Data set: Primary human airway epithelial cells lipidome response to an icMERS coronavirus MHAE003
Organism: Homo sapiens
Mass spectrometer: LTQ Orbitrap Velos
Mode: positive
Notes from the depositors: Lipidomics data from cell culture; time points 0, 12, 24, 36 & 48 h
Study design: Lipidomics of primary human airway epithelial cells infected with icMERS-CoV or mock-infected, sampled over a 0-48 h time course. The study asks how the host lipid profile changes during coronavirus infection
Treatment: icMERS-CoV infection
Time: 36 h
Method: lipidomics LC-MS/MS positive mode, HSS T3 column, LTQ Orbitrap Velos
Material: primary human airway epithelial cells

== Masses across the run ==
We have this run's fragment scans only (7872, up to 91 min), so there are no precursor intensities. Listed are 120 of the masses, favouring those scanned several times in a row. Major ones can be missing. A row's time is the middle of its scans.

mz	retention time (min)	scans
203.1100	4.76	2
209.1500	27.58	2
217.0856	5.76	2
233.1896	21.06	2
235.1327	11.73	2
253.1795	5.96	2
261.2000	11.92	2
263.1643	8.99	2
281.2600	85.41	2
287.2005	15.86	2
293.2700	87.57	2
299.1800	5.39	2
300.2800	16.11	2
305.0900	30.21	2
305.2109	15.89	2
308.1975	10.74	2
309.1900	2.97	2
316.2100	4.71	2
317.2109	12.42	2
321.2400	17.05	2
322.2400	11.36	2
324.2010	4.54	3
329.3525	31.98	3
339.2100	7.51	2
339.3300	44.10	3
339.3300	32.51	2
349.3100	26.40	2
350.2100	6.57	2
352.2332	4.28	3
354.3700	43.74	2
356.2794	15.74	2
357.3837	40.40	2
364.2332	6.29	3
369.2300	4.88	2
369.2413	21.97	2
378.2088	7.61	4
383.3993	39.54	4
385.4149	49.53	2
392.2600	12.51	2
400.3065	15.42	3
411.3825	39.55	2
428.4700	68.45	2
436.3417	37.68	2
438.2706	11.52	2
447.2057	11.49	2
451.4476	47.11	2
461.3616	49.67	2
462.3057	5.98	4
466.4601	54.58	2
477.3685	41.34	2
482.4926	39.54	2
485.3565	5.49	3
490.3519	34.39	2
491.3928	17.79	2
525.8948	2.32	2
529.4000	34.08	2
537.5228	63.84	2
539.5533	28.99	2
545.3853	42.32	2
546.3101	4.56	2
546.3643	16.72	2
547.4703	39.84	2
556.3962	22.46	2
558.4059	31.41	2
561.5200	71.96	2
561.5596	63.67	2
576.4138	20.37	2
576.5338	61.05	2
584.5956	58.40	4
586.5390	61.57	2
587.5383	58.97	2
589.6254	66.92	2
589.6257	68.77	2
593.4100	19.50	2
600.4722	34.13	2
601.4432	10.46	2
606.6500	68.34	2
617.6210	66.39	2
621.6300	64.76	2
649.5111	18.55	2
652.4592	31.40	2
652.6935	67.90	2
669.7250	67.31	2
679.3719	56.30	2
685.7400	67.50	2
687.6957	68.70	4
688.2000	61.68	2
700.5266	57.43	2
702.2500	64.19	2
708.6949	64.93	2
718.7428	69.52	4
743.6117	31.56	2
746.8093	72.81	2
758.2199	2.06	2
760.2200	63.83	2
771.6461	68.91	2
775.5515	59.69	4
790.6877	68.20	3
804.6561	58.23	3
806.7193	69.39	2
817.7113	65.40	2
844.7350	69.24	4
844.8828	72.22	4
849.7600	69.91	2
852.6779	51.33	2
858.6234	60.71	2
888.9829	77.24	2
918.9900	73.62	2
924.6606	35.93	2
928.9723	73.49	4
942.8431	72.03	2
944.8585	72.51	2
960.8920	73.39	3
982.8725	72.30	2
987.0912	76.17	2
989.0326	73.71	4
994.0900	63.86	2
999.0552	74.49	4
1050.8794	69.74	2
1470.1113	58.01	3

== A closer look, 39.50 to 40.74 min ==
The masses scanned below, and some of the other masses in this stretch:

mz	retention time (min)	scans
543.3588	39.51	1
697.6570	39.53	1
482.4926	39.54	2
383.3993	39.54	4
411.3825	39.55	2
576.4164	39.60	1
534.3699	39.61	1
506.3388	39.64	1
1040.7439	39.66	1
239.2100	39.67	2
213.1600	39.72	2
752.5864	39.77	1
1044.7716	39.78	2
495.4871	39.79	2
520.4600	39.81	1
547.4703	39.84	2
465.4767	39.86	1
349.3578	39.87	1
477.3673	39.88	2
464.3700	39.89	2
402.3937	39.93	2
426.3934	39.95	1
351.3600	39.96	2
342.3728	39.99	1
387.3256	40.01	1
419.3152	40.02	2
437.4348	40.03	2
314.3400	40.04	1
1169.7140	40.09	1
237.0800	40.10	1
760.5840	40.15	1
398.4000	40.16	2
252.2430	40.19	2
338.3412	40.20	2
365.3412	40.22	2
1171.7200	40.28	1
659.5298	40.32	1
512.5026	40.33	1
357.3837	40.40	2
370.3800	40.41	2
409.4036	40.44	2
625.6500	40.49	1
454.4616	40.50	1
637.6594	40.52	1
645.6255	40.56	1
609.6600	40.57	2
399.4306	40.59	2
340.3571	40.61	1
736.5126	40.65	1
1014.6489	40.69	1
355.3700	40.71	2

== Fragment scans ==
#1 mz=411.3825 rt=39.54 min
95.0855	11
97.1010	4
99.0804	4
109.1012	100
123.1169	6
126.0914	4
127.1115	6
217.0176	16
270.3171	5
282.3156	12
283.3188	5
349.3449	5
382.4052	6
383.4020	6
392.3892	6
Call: C26H51O3+; most likely C26H50O3 as [M+H]+. No structure assigned.
Peak assignments:
349.3449: C24H45O+
127.1115: C8H15O+
123.1169: C9H15+
109.1012: C8H13+
99.0804: C6H11O+
97.1010: C7H13+
95.0855: C7H11+

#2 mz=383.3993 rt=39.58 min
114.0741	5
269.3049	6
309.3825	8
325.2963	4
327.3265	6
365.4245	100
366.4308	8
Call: Composition C24H51N2O+; not identified further. This scan alone may not settle the call. Much of the strong signal is not assigned to this ion.

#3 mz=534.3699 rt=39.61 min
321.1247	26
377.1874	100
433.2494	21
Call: Formula candidates: C31H53NO4P+ 0.28.

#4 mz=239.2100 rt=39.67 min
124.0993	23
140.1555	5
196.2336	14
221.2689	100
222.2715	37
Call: Composition C14H27N2O+; not identified further. This scan alone may not settle the call. Much of the strong signal is not assigned to this ion.

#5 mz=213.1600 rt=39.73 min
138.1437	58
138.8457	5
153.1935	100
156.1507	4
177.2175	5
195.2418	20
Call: Tentative composition C11H21N2O2+. This scan alone may not settle the call. Much of the strong signal is not assigned to this ion.

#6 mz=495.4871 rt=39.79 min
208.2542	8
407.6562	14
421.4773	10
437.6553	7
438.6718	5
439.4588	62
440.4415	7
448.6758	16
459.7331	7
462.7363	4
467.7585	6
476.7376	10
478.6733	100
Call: Composition C31H63N2O2+; not identified further. This scan alone may not settle the call.

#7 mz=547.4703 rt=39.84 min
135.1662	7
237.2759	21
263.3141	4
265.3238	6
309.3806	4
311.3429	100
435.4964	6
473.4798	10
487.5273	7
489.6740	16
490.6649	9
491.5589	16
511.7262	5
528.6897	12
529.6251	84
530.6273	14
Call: Composition C35H63O4+; not identified further. This scan alone may not settle the call. Much of the strong signal is not assigned to this ion.

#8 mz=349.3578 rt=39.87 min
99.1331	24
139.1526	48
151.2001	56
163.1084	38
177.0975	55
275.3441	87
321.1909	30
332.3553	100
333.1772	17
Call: Tentative composition C23H45N2+. This scan alone may not settle the call. Much of the strong signal is not assigned to this ion.

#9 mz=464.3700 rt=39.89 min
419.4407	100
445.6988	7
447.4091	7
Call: Tentative composition C28H50NO4+. This scan alone may not settle the call. Much of the strong signal is not assigned to this ion.

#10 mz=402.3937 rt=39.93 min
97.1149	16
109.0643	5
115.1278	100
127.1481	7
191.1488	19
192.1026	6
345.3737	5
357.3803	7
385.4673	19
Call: Tentative composition C24H52NO3+. This scan alone may not settle the call. Much of the strong signal is not assigned to this ion.

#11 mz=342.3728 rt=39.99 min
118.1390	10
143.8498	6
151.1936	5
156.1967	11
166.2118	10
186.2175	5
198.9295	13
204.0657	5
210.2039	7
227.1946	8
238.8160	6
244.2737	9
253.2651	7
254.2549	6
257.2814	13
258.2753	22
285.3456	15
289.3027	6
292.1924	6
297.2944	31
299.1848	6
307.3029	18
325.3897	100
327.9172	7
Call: Tentative composition C22H48NO+. This scan alone may not settle the call. Much of the strong signal is not assigned to this ion.

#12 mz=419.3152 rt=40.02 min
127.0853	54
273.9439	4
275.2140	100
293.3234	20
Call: Composition C26H43O4+; not identified further. This scan alone may not settle the call. Much of the strong signal is not assigned to this ion.

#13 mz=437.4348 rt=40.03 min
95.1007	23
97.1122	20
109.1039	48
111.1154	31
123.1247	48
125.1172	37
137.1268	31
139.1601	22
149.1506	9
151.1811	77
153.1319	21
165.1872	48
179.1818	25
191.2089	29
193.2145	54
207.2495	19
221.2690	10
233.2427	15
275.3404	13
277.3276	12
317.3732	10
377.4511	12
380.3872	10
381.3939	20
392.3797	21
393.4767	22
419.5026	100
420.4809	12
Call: Composition C29H57O2+; not identified further. This scan alone may not settle the call. Much of the strong signal is not assigned to this ion.

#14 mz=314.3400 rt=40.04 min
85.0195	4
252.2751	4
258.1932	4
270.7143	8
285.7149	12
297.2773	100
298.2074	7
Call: Tentative composition C20H44NO+. This scan alone may not settle the call. Much of the strong signal is not assigned to this ion.

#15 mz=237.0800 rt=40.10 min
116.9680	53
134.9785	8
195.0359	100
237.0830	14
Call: Likely inorganic or metal-containing ion.

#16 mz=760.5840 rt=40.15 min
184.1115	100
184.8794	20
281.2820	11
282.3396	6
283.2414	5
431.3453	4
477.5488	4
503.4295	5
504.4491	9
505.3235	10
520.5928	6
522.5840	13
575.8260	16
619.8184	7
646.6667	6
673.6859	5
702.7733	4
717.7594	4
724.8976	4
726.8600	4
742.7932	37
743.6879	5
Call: Tentative composition C42H83NO8P+.
Peak assignments:
283.2414: C21H31+
281.2820: C19H37O+
184.1115: C13H14N+

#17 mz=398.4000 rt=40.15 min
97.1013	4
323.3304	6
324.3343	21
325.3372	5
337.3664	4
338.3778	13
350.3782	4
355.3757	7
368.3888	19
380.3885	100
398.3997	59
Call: C25H52NO2+; most likely C25H51NO2 as [M+H]+. No structure assigned.
Peak assignments:
398.3997: C25H52NO2+ precursor
380.3885: C25H50NO+
368.3888: C24H50NO+
350.3782: C24H48N+
338.3778: C23H48N+
323.3304: C22H43O+
97.1013: C7H13+
Structure candidates for C25H51NO2 [M+H]+, most likely first:
N-(3-hydroxypropyl)docosanamide, CCCCCCCCCCCCCCCCCCCCCC(=O)NCCCO: 0.35
N-(2-hydroxypropyl)docosanamide, CCCCCCCCCCCCCCCCCCCCCC(=O)NCC(C)O: 0.08
not listed: 0.57

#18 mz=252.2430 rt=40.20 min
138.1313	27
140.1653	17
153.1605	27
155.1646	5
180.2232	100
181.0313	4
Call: Composition C15H30N3+; not identified further. This scan alone may not settle the call. Much of the strong signal is not assigned to this ion.

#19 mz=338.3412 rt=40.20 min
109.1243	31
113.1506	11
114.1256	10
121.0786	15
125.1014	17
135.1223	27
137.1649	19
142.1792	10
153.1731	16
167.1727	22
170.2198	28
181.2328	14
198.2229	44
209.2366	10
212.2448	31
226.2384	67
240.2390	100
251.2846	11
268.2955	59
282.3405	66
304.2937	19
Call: Composition C22H44NO+; not identified further. This scan alone may not settle the call. Much of the strong signal is not assigned to this ion.

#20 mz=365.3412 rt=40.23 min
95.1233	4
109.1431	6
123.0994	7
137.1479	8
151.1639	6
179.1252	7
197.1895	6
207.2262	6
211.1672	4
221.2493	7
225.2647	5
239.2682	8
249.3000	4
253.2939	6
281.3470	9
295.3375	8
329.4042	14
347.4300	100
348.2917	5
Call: Composition C24H45O2+; not identified further. This scan alone may not settle the call. Much of the strong signal is not assigned to this ion.

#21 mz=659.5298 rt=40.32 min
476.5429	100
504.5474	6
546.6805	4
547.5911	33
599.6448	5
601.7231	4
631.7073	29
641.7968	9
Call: Likely inorganic or metal-containing ion. This scan alone may not settle the call.

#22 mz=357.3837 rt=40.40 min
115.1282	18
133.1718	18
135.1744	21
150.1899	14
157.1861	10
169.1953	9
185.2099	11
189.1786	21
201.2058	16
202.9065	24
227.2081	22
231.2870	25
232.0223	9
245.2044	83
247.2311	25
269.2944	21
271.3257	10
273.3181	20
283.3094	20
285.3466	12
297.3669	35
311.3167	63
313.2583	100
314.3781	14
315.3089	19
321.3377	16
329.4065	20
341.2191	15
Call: Losses from the precursor: HNCO to 314.3781. Small ions: 169.1953 C12H25+.

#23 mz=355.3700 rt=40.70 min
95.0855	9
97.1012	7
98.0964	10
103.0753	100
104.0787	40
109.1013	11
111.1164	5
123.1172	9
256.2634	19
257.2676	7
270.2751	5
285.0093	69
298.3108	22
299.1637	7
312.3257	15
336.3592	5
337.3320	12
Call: Small ions: 123.1172 C9H15+, 111.1164 C8H15+, 109.1013 C8H13+, 98.0964 C6H12N+, 97.1012 C7H13+, 95.0855 C7H11+.

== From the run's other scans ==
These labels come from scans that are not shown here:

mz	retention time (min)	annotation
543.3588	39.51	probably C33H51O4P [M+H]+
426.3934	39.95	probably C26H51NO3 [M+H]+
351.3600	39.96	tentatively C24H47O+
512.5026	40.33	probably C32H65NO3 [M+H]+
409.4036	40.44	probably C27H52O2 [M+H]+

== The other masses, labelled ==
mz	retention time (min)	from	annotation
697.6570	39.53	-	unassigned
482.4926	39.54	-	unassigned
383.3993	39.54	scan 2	probably C24H51N2O+ (the spectrum may be mixed)
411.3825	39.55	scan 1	probably C26H50O3 [M+H]+
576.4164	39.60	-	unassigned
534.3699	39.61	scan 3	unassigned
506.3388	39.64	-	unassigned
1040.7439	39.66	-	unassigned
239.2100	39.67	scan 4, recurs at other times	probably C14H27N2O+ (the spectrum may be mixed) (perhaps background, or a peak's tail)
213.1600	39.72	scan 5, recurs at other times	tentatively C11H21N2O2+ (the spectrum may be mixed) (perhaps background, or a peak's tail)
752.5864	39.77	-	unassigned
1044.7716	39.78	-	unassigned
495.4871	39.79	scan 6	probably C31H63N2O2+
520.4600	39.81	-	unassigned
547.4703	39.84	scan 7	probably C35H63O4+ (the spectrum may be mixed)
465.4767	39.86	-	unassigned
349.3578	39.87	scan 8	tentatively C23H45N2+ (the spectrum may be mixed)
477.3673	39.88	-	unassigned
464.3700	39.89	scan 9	tentatively C28H50NO4+ (the spectrum may be mixed)
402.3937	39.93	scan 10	tentatively C24H52NO3+ (the spectrum may be mixed)
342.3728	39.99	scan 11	tentatively C22H48NO+ (the spectrum may be mixed)
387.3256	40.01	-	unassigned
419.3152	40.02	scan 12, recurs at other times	probably C26H43O4+ (the spectrum may be mixed) (perhaps background, or a peak's tail)
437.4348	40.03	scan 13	probably C29H57O2+ (the spectrum may be mixed)
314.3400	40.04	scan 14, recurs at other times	tentatively C20H44NO+ (the spectrum may be mixed) (perhaps background, or a peak's tail)
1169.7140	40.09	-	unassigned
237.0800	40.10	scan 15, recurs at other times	probably an inorganic or metal-containing ion (perhaps background, or a peak's tail)
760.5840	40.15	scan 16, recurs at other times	tentatively C42H83NO8P+ (perhaps background, or a peak's tail)
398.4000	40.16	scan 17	probably C25H51NO2 [M+H]+
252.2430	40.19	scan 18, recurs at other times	probably C15H30N3+ (the spectrum may be mixed) (perhaps background, or a peak's tail)
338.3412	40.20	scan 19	probably C22H44NO+ (the spectrum may be mixed)
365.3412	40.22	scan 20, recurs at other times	probably C24H45O2+ (the spectrum may be mixed) (perhaps background, or a peak's tail)
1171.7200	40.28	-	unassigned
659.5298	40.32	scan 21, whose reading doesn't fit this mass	unassigned
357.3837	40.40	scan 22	unassigned
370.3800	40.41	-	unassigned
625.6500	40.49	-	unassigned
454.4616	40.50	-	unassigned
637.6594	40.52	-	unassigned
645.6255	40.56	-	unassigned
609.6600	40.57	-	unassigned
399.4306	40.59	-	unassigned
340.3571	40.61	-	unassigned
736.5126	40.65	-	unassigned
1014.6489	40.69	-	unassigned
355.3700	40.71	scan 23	unassigned